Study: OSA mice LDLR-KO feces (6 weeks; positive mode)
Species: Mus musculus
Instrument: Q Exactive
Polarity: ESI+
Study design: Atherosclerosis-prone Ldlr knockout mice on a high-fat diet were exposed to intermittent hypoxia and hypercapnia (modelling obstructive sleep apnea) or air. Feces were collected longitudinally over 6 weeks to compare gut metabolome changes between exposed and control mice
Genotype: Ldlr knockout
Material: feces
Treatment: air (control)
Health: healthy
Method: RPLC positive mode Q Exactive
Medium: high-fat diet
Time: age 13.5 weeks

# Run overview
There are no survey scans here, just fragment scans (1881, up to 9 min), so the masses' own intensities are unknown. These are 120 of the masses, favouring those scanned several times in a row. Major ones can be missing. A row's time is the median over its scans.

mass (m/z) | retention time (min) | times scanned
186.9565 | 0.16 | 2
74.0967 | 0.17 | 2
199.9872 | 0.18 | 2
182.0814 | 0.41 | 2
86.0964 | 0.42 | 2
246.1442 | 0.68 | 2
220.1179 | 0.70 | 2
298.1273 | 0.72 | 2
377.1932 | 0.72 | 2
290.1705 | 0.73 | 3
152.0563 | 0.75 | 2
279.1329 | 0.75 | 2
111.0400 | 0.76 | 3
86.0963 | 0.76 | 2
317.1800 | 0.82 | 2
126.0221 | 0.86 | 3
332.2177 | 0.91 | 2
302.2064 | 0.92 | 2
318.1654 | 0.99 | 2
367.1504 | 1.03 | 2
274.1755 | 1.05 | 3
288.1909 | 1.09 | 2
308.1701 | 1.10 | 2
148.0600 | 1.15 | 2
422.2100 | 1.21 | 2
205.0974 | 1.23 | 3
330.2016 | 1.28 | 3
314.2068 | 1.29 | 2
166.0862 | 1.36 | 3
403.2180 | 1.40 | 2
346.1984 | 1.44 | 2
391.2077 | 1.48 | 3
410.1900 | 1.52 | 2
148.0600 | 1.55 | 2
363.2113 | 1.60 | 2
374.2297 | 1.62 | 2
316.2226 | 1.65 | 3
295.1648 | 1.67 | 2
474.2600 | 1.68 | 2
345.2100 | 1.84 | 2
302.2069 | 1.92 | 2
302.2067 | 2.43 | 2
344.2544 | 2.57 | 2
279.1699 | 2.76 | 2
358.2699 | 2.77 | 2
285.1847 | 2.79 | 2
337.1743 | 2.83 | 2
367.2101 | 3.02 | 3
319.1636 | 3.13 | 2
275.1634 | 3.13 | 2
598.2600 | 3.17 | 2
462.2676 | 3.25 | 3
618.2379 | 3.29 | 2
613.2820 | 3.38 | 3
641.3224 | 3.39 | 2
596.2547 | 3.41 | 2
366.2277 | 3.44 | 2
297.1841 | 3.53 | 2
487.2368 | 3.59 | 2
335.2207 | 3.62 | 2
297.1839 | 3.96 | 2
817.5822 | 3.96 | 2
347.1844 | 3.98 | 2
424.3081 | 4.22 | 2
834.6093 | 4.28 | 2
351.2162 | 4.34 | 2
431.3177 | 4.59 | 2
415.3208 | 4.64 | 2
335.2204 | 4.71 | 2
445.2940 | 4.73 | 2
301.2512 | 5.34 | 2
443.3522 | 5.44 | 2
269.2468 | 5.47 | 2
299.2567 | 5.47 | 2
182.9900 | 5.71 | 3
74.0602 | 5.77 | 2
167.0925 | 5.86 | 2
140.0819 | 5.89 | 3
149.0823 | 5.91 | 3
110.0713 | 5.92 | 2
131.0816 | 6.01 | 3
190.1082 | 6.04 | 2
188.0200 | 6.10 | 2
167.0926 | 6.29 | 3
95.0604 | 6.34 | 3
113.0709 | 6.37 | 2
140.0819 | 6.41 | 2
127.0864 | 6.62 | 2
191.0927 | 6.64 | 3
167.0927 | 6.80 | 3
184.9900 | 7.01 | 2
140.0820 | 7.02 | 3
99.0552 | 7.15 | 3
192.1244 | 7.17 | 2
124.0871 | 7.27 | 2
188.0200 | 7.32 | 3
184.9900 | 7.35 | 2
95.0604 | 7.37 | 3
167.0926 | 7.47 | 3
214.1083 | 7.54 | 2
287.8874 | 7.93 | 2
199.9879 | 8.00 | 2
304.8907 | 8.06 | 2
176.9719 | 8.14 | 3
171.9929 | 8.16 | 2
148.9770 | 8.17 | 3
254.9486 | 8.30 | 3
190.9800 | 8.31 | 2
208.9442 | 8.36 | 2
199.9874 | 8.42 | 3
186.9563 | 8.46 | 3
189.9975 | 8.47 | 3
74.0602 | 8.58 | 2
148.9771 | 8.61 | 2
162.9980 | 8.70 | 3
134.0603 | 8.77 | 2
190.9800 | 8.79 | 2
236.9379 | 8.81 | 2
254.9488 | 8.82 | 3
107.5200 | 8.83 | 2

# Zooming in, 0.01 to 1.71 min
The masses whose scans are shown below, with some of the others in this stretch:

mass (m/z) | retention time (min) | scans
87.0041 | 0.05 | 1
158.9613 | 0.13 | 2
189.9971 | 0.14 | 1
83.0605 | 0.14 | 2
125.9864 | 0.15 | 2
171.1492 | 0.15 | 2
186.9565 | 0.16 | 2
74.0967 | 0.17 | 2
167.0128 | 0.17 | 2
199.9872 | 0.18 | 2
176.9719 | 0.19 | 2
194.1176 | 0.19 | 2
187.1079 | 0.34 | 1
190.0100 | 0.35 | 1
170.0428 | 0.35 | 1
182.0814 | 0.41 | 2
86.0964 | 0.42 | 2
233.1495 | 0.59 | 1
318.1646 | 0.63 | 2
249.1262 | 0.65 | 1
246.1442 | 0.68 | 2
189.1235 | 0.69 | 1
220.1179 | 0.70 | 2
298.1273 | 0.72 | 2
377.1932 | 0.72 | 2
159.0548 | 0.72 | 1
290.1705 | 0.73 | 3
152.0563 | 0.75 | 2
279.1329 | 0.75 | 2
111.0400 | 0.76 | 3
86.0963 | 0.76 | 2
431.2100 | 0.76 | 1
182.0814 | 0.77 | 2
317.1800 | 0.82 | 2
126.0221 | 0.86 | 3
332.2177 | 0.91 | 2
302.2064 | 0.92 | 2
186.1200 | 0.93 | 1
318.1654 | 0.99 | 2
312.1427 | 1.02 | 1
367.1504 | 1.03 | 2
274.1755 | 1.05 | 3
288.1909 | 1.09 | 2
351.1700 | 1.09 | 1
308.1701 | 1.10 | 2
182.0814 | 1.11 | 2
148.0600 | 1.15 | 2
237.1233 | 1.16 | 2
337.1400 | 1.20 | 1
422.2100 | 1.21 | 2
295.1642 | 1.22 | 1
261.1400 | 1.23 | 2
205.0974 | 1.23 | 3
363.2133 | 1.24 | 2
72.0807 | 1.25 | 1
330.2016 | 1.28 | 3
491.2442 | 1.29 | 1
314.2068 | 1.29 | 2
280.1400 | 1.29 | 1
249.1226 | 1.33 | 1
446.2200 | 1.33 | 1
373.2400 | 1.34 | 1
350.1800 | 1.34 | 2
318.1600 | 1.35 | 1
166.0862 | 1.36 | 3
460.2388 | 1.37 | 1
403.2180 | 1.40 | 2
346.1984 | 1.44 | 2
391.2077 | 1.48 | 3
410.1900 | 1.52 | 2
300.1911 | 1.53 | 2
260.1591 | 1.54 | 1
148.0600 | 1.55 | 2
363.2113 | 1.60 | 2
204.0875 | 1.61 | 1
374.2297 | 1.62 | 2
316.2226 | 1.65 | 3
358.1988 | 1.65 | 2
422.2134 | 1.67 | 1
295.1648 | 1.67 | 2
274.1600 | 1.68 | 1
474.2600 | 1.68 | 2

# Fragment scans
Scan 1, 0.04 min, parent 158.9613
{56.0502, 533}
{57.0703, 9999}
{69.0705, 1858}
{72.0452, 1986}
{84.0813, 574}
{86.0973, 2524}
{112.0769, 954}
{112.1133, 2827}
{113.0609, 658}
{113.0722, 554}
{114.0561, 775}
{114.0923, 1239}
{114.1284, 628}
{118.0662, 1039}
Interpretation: Reads as inorganic or metal-containing ion. A better scan would help confirm this.

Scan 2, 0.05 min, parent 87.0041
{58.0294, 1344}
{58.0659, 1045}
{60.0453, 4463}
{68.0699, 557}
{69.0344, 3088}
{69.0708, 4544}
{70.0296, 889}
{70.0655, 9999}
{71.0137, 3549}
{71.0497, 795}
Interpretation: No confident match or formula.

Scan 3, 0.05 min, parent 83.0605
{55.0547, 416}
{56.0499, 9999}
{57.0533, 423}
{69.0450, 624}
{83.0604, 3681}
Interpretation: C4H7N2+; most likely C4H6N2 as [M+H]+. No structure assigned.
Peak assignments:
- 56.0499 = C3H6N+ loss of HCN
- 69.0450 = C3H5N2+ loss of CH2
- 83.0604 = C4H7N2+ precursor
Chance of each structure for C4H6N2 [M+H]+:
- 29% Fomepizole, Cc1cn[nH]c1
- 8% 4-methylimidazole, Cc1cnc[nH]1
- 8% 1-Methylimidazole, Cn1ccnc1
- 4% 2-Methylimidazole, Cc1ncc[nH]1
- 51% not listed

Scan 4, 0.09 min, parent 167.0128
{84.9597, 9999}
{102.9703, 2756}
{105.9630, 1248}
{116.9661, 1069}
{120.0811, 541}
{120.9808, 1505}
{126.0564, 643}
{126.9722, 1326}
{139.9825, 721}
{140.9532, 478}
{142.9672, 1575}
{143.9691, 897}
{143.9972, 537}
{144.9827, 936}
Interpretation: Likely calcium adduct ion: CaC5H7N2O2+.

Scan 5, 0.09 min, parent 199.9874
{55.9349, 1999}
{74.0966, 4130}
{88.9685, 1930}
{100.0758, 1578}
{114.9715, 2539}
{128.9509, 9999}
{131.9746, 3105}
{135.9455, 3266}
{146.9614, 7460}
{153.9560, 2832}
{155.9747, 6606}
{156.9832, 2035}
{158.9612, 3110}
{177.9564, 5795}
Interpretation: Reads as inorganic or metal-containing ion.

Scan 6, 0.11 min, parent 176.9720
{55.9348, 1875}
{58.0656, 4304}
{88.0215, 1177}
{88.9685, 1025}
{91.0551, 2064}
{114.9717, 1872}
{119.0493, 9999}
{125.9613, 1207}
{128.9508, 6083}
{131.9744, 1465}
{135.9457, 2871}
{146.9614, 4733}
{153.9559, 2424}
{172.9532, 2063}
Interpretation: Reads as inorganic or metal-containing ion.

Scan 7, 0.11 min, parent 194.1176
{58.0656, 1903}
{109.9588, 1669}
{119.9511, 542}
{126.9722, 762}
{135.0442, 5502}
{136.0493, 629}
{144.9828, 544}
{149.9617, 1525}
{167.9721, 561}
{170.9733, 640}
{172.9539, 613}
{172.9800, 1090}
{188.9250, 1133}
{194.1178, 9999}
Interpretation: Best ion formula, uncertain: C11H16NO2+.

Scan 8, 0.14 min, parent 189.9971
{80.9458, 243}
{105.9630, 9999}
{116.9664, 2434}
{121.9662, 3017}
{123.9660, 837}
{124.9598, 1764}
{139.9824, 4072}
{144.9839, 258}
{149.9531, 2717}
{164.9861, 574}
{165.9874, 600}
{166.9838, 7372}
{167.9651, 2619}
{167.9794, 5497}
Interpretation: Reads as inorganic or metal-containing ion.

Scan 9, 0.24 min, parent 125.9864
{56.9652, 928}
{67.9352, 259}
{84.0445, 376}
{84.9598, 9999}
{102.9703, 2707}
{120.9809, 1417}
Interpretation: Likely calcium adduct ion: CaC3H4NO2+.

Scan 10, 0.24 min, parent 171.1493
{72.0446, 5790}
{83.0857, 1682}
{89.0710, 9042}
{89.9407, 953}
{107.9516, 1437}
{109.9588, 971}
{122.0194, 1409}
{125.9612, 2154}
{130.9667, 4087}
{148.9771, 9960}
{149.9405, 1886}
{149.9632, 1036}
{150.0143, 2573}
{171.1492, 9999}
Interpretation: Best ion formula, uncertain: C9H19N2O+.

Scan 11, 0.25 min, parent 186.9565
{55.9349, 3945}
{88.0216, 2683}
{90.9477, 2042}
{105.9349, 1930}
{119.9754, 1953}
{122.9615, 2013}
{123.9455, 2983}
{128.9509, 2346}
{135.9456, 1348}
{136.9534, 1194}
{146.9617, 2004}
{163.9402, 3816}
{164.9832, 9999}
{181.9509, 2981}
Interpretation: Reads as inorganic or metal-containing ion.

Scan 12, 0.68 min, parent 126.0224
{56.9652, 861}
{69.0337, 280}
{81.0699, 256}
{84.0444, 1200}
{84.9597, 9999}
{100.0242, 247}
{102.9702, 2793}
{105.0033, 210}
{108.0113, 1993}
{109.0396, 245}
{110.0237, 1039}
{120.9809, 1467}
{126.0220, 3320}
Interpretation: The ion is C2H8NO3S+. Some main peaks are unassigned, so the spectrum may be mixed.

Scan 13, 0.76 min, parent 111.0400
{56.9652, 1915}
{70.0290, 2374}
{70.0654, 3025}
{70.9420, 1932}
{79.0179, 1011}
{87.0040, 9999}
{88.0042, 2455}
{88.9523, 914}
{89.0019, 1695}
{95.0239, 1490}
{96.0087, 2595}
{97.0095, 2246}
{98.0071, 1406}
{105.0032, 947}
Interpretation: Unknown.

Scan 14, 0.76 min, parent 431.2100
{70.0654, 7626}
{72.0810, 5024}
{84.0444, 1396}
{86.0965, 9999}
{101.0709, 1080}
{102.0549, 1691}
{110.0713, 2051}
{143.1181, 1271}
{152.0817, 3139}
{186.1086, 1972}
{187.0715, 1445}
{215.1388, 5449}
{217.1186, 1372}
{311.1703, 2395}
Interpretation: Best ion formula, uncertain: C18H31N4O8+. A better scan would help confirm this.
Peak assignments:
- 70.0654 = C4H8N+
- 72.0810 = C4H10N+
- 84.0444 = C4H6NO+
- 86.0965 = C5H12N+
- 101.0709 = C4H9N2O+
- 102.0549 = C4H8NO2+
- 110.0713 = C5H8N3+
- 143.1181 = C7H15N2O+
- 152.0817 = C7H10N3O+
- 187.0715 = C7H11N2O4+
- 215.1388 = C10H19N2O3+
- 217.1186 = C9H17N2O4+

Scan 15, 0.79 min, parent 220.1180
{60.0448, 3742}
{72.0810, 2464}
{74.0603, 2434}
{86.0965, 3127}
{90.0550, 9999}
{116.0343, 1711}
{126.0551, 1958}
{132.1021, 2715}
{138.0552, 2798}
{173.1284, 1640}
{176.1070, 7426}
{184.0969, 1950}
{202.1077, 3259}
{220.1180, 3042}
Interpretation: Likely pantothenic acid, CC(C)(CO)C(O)C(=O)NCCC(=O)O (C9H17NO5, [M+H]+).
Peak assignments:
- 60.0448 = C2H6NO+
- 72.0810 = C4H10N+
- 74.0603 = C3H8NO+
- 86.0965 = C5H12N+
- 90.0550 = C3H8NO2+
- 116.0343 = C4H6NO3+ (piece *C(=O)NCCC(=O)O)
- 126.0551 = C6H8NO2+
- 132.1021 = C6H14NO2+ loss of C3H4O3
- 138.0552 = C7H8NO2+
- 184.0969 = C9H14NO3+ loss of 2 H2O
- 202.1077 = C9H16NO4+ loss of H2O
- 220.1180 = C9H18NO5+ precursor
Chance of each structure for C9H17NO5 [M+H]+:
- 81% pantothenic acid, CC(C)(CO)C(O)C(=O)NCCC(=O)O
- 4% CC(C)(CO)C(O)C(=O)OCCC(N)=O
- 15% not listed

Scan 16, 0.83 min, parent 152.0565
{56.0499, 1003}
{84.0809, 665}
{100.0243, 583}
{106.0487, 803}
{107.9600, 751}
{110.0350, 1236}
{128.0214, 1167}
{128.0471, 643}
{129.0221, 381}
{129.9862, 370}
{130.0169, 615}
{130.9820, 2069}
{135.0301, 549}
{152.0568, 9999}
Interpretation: The ion is C5H6N5O+.

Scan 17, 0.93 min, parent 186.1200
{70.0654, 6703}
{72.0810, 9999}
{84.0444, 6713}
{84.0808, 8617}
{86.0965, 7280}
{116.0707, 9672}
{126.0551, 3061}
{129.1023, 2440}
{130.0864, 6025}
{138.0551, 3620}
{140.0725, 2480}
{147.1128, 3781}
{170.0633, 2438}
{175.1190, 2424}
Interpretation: Fragments with one fitting formula: 86.0965 C5H12N+, 72.0810 C4H10N+. Commonly read as 86.0965 (leucine or isoleucine immonium), though other structures fit.

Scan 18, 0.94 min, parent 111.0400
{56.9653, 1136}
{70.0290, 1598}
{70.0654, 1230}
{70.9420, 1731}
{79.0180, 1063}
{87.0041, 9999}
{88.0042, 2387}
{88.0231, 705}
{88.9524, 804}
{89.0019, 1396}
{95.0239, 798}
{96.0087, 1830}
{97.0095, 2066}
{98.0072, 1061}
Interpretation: Not annotated.

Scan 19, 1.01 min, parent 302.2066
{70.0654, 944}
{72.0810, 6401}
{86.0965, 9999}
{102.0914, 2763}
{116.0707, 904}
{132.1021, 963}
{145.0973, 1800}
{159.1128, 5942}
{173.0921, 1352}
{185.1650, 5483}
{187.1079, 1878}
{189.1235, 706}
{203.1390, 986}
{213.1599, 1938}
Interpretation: Tentatively Val-Ala-Ile, CCC(C)C(NC(=O)C(C)NC(=O)C(N)C(C)C)C(=O)O or a related isomer (C14H27N3O4, [M+H]+).
Peak assignments:
- 70.0654 = C4H8N+
- 72.0810 = C4H10N+
- 86.0965 = C5H12N+
- 102.0914 = C5H12NO+
- 116.0707 = C5H10NO2+
- 132.1021 = C6H14NO2+
- 145.0973 = C6H13N2O2+
- 159.1128 = C7H15N2O2+
- 173.0921 = C7H13N2O3+
- 185.1650 = C10H21N2O+
- 187.1079 = C8H15N2O3+
- 189.1235 = C8H17N2O3+
- 203.1390 = C9H19N2O3+ loss of C5H9NO
- 213.1599 = C11H21N2O2+ loss of C3H7NO2

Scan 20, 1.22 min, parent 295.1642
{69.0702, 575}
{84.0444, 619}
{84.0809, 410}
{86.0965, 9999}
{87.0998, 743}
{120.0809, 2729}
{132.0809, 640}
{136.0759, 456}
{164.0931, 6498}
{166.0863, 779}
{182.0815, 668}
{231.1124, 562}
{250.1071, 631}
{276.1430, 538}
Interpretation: C15H23N2O4+; most likely C15H22N2O4 as [M+H]+. No structure assigned.
Peak assignments:
- 69.0702 = C5H9+
- 84.0444 = C4H6NO+
- 84.0809 = C5H10N+
- 86.0965 = C5H12N+
- 120.0809 = C8H10N+
- 132.0809 = C9H10N+
- 136.0759 = C8H10NO+
- 164.0931 = C6H14NO4+
- 166.0863 = C9H12NO2+
- 182.0815 = C9H12NO3+
- 231.1124 = C13H15N2O2+
- 250.1071 = C13H16NO4+ loss of C2H7N
Chance of each structure for C15H22N2O4 [M+H]+:
- 27% Ile-Tyr, CCC(C)C(N)C(=O)NC(Cc1ccc(O)cc1)C(=O)O
- 11% H-Leu-Tyr-OH, CC(C)CC(N)C(=O)NC(Cc1ccc(O)cc1)C(=O)O
- 62% not listed

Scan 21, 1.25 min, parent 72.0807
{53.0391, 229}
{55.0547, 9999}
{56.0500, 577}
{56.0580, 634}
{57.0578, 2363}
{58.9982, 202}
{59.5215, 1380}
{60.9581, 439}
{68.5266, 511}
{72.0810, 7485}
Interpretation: The ion is C4H10N+. May be an in-source fragment.
Peak assignments:
- 55.0547 = C4H7+ loss of NH3
- 56.0500 = C3H6N+ loss of CH4
- 72.0810 = C4H10N+ precursor

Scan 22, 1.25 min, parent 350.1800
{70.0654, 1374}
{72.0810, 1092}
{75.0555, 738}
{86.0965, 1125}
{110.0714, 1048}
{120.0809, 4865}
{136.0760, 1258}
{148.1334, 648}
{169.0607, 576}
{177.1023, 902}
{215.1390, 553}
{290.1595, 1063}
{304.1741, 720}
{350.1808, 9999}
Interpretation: Best ion formula, uncertain: C15H28NO8+. A better scan would help confirm this.
Peak assignments:
- 70.0654 = C4H8N+
- 72.0810 = C4H10N+
- 86.0965 = C5H12N+
- 120.0809 = C8H10N+
- 136.0760 = C8H10NO+
- 148.1334 = C7H18NO2+
- 290.1595 = C13H24NO6+ loss of C2H4O2
- 304.1741 = C14H26NO6+ loss of CH2O2
- 350.1808 = C15H28NO8+ precursor

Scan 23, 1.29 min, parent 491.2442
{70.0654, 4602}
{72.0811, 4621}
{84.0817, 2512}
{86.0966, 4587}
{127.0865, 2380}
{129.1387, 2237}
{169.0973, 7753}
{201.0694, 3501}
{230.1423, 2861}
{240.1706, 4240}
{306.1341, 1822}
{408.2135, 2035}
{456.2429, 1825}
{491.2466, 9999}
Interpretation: Fragments with one fitting formula: 129.1387 C7H17N2+, 86.0966 C5H12N+, 84.0817 C5H10N+, 72.0811 C4H10N+, 70.0654 C4H8N+. Commonly read as 86.0966 (leucine or isoleucine immonium), 84.0817 (lysine or pipecolate immonium), 70.0654 (proline immonium), though other structures fit.

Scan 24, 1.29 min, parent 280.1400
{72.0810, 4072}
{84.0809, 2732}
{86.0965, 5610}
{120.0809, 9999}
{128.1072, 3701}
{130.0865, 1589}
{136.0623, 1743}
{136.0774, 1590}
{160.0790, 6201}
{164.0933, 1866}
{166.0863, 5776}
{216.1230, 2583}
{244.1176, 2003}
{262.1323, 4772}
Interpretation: Precursor loses 2 H2O to 244.1176, CH2O2 + H2O to 216.1230. Fragments with one fitting formula: 120.0809 C8H10N+, 86.0965 C5H12N+, 84.0809 C5H10N+, 72.0810 C4H10N+. Commonly read as 120.0809 (phenylalanine immonium), 86.0965 (leucine or isoleucine immonium), 84.0809 (lysine or pipecolate immonium), though other structures fit.

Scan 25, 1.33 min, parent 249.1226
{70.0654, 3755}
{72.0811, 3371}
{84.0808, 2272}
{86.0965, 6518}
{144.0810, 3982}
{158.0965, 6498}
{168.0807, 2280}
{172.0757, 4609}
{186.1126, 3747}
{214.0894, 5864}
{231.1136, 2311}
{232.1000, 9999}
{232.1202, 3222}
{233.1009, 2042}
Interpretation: The ion is C13H17N2O3+.
Peak assignments:
- 70.0654 = C4H8N+
- 72.0811 = C4H10N+
- 84.0808 = C5H10N+
- 86.0965 = C5H12N+
- 144.0810 = C10H10N+
- 158.0965 = C11H12N+ loss of C2H5NO3
- 168.0807 = C12H10N+
- 172.0757 = C11H10NO+ loss of C2H7NO2
- 231.1136 = C13H15N2O2+ loss of H2O
Chance of each structure for C13H16N2O3 [M+H]+:
- 20% 2-amino-3-[2-(2-hydroxyethyl)-1H-indol-3-yl]propanoic acid, NC(Cc1c(CCO)[nH]c2ccccc12)C(=O)O
- 80% not listed

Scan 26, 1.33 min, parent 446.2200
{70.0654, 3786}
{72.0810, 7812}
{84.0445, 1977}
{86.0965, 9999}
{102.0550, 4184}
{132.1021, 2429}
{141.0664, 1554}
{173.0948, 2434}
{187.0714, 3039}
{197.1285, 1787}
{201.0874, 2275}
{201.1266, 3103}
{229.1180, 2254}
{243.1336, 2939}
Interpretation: Fragments with one fitting formula: 102.0550 C4H8NO2+, 86.0965 C5H12N+, 84.0445 C4H6NO+, 72.0810 C4H10N+, 70.0654 C4H8N+. Commonly read as 86.0965 (leucine or isoleucine immonium), 84.0445 (glutamate or glutamine fragment), 70.0654 (proline immonium), though other structures fit.

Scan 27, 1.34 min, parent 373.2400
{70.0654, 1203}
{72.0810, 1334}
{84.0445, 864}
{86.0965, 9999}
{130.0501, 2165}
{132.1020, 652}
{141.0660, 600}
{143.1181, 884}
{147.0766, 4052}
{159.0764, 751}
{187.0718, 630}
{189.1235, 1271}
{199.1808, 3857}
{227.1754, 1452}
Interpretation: Fragments with one fitting formula: 130.0501 C5H8NO3+, 86.0965 C5H12N+, 84.0445 C4H6NO+, 72.0810 C4H10N+, 70.0654 C4H8N+. Commonly read as 86.0965 (leucine or isoleucine immonium), though other structures fit.

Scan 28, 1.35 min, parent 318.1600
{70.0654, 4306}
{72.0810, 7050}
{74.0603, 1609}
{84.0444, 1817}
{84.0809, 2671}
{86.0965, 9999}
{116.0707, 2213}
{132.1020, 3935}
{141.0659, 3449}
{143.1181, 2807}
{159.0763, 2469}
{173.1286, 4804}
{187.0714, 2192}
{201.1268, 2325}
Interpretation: Fragments with one fitting formula: 116.0707 C5H10NO2+, 86.0965 C5H12N+, 84.0809 C5H10N+, 84.0444 C4H6NO+, 74.0603 C3H8NO+, 72.0810 C4H10N+, 70.0654 C4H8N+. Commonly read as 86.0965 (leucine or isoleucine immonium), 84.0809 (lysine or pipecolate immonium), 84.0444 (glutamate or glutamine fragment), though other structures fit.

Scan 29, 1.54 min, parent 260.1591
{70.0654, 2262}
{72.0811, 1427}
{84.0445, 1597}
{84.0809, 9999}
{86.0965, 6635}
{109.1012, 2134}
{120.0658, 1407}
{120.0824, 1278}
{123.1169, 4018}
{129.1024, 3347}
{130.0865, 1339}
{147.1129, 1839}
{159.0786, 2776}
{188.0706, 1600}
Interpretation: Best ion formula, uncertain: C11H22N3O4+.
Peak assignments:
- 70.0654 = C4H8N+
- 72.0811 = C4H10N+
- 84.0445 = C4H6NO+
- 84.0809 = C5H10N+
- 86.0965 = C5H12N+
- 109.1012 = C8H13+
- 120.0658 = C4H10NO3+
- 123.1169 = C9H15+
- 129.1024 = C6H13N2O+
- 130.0865 = C6H12NO2+
- 147.1129 = C6H15N2O2+

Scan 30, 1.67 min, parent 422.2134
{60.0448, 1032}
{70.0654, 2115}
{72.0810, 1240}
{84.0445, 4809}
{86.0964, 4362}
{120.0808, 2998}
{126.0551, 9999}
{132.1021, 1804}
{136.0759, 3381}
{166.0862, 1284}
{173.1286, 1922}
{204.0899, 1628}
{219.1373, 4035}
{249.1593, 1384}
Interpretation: Fragments with one fitting formula: 120.0808 C8H10N+, 86.0964 C5H12N+, 84.0445 C4H6NO+, 72.0810 C4H10N+, 70.0654 C4H8N+, 60.0448 C2H6NO+. Commonly read as 120.0808 (phenylalanine immonium), 86.0964 (leucine or isoleucine immonium), 84.0445 (glutamate or glutamine fragment), though other structures fit.

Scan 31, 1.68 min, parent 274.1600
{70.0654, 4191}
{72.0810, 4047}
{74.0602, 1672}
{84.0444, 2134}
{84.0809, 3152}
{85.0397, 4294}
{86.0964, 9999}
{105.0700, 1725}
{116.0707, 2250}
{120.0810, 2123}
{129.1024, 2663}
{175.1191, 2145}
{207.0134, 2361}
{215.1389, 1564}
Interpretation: Fragments with one fitting formula: 116.0707 C5H10NO2+, 86.0964 C5H12N+, 85.0397 C3H5N2O+, 84.0809 C5H10N+, 84.0444 C4H6NO+, 74.0602 C3H8NO+, 72.0810 C4H10N+, 70.0654 C4H8N+. Commonly read as 86.0964 (leucine or isoleucine immonium), 84.0809 (lysine or pipecolate immonium), 84.0444 (glutamate or glutamine fragment), though other structures fit.

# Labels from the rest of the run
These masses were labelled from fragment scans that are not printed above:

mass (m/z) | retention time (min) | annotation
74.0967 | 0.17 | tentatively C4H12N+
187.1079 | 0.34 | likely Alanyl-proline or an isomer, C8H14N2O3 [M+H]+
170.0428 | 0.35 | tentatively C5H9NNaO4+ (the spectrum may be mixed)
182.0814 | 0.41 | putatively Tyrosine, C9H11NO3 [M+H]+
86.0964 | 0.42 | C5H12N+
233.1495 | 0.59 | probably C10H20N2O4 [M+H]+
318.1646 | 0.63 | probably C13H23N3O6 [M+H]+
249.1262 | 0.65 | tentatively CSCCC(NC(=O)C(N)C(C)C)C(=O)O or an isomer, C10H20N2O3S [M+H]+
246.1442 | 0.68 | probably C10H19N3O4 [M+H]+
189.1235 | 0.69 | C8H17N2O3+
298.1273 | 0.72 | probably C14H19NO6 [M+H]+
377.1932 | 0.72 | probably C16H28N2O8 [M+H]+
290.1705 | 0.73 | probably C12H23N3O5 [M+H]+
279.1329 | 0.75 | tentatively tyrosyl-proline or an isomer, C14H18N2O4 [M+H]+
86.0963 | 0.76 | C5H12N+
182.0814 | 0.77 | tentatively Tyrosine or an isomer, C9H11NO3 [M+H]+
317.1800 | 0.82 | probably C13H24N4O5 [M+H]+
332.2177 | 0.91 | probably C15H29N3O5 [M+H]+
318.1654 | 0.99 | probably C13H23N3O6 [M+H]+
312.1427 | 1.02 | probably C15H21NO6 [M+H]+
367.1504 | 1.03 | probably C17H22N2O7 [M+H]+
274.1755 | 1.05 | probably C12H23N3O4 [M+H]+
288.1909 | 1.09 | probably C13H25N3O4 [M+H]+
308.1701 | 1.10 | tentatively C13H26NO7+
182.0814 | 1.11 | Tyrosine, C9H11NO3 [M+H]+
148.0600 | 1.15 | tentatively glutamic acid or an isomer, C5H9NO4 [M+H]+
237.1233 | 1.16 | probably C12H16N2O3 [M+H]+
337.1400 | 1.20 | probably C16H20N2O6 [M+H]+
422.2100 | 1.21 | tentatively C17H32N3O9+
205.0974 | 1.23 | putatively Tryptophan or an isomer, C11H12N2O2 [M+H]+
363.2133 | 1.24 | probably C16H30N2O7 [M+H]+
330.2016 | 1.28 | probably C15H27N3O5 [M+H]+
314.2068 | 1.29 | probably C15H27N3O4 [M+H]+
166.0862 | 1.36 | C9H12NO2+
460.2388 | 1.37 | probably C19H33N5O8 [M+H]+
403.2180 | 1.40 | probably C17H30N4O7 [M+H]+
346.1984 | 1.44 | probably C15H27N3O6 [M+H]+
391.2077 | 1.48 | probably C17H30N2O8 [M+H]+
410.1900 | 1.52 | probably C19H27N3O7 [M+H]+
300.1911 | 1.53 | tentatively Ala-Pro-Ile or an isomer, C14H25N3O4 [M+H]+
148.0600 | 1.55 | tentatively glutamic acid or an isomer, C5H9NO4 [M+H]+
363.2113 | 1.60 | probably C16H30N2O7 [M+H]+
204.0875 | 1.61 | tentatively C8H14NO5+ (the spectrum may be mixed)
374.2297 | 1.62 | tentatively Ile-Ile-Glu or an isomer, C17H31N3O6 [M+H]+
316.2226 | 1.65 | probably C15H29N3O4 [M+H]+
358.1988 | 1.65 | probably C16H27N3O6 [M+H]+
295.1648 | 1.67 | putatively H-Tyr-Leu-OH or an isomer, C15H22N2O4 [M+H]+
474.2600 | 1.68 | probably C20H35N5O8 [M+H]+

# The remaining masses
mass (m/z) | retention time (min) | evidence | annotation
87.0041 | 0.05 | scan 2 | no label
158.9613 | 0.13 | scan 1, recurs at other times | probably an inorganic or metal-containing ion (perhaps background, or a peak's tail)
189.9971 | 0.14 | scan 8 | probably an inorganic or metal-containing ion
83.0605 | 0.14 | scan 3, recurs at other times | probably C4H6N2 [M+H]+ (perhaps background, or a peak's tail)
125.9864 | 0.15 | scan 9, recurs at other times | probably a calcium adduct ion (perhaps background, or a peak's tail)
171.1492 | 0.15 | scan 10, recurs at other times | tentatively C9H19N2O+ (perhaps background, or a peak's tail)
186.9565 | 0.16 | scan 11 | probably an inorganic or metal-containing ion
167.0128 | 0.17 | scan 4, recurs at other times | probably a calcium adduct ion (perhaps background, or a peak's tail)
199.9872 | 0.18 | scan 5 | probably an inorganic or metal-containing ion
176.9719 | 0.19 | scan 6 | probably an inorganic or metal-containing ion
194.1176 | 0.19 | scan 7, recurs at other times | tentatively C11H16NO2+ (perhaps background, or a peak's tail)
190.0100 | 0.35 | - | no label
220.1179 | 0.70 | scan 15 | likely pantothenic acid, C9H17NO5 [M+H]+
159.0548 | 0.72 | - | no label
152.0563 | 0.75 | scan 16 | probably C5H6N5O+
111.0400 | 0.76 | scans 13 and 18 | no label
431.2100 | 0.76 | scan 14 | tentatively C18H31N4O8+
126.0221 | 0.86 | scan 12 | probably C2H8NO3S+ (the spectrum may be mixed)
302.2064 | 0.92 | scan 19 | tentatively Val-Ala-Ile or an isomer, C14H27N3O4 [M+H]+
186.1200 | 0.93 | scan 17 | no label
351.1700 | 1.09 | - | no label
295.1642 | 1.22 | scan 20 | probably C15H22N2O4 [M+H]+
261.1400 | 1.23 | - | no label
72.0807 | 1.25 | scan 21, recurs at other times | C4H10N+ (perhaps background, or a peak's tail)
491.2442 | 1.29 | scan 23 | no label
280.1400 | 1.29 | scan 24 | no label
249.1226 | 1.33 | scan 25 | C13H17N2O3+
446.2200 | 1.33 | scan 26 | no label
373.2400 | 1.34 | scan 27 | no label
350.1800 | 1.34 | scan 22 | tentatively C15H28NO8+
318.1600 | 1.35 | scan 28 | no label
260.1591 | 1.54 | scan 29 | tentatively C11H22N3O4+
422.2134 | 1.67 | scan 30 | no label
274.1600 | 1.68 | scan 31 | no label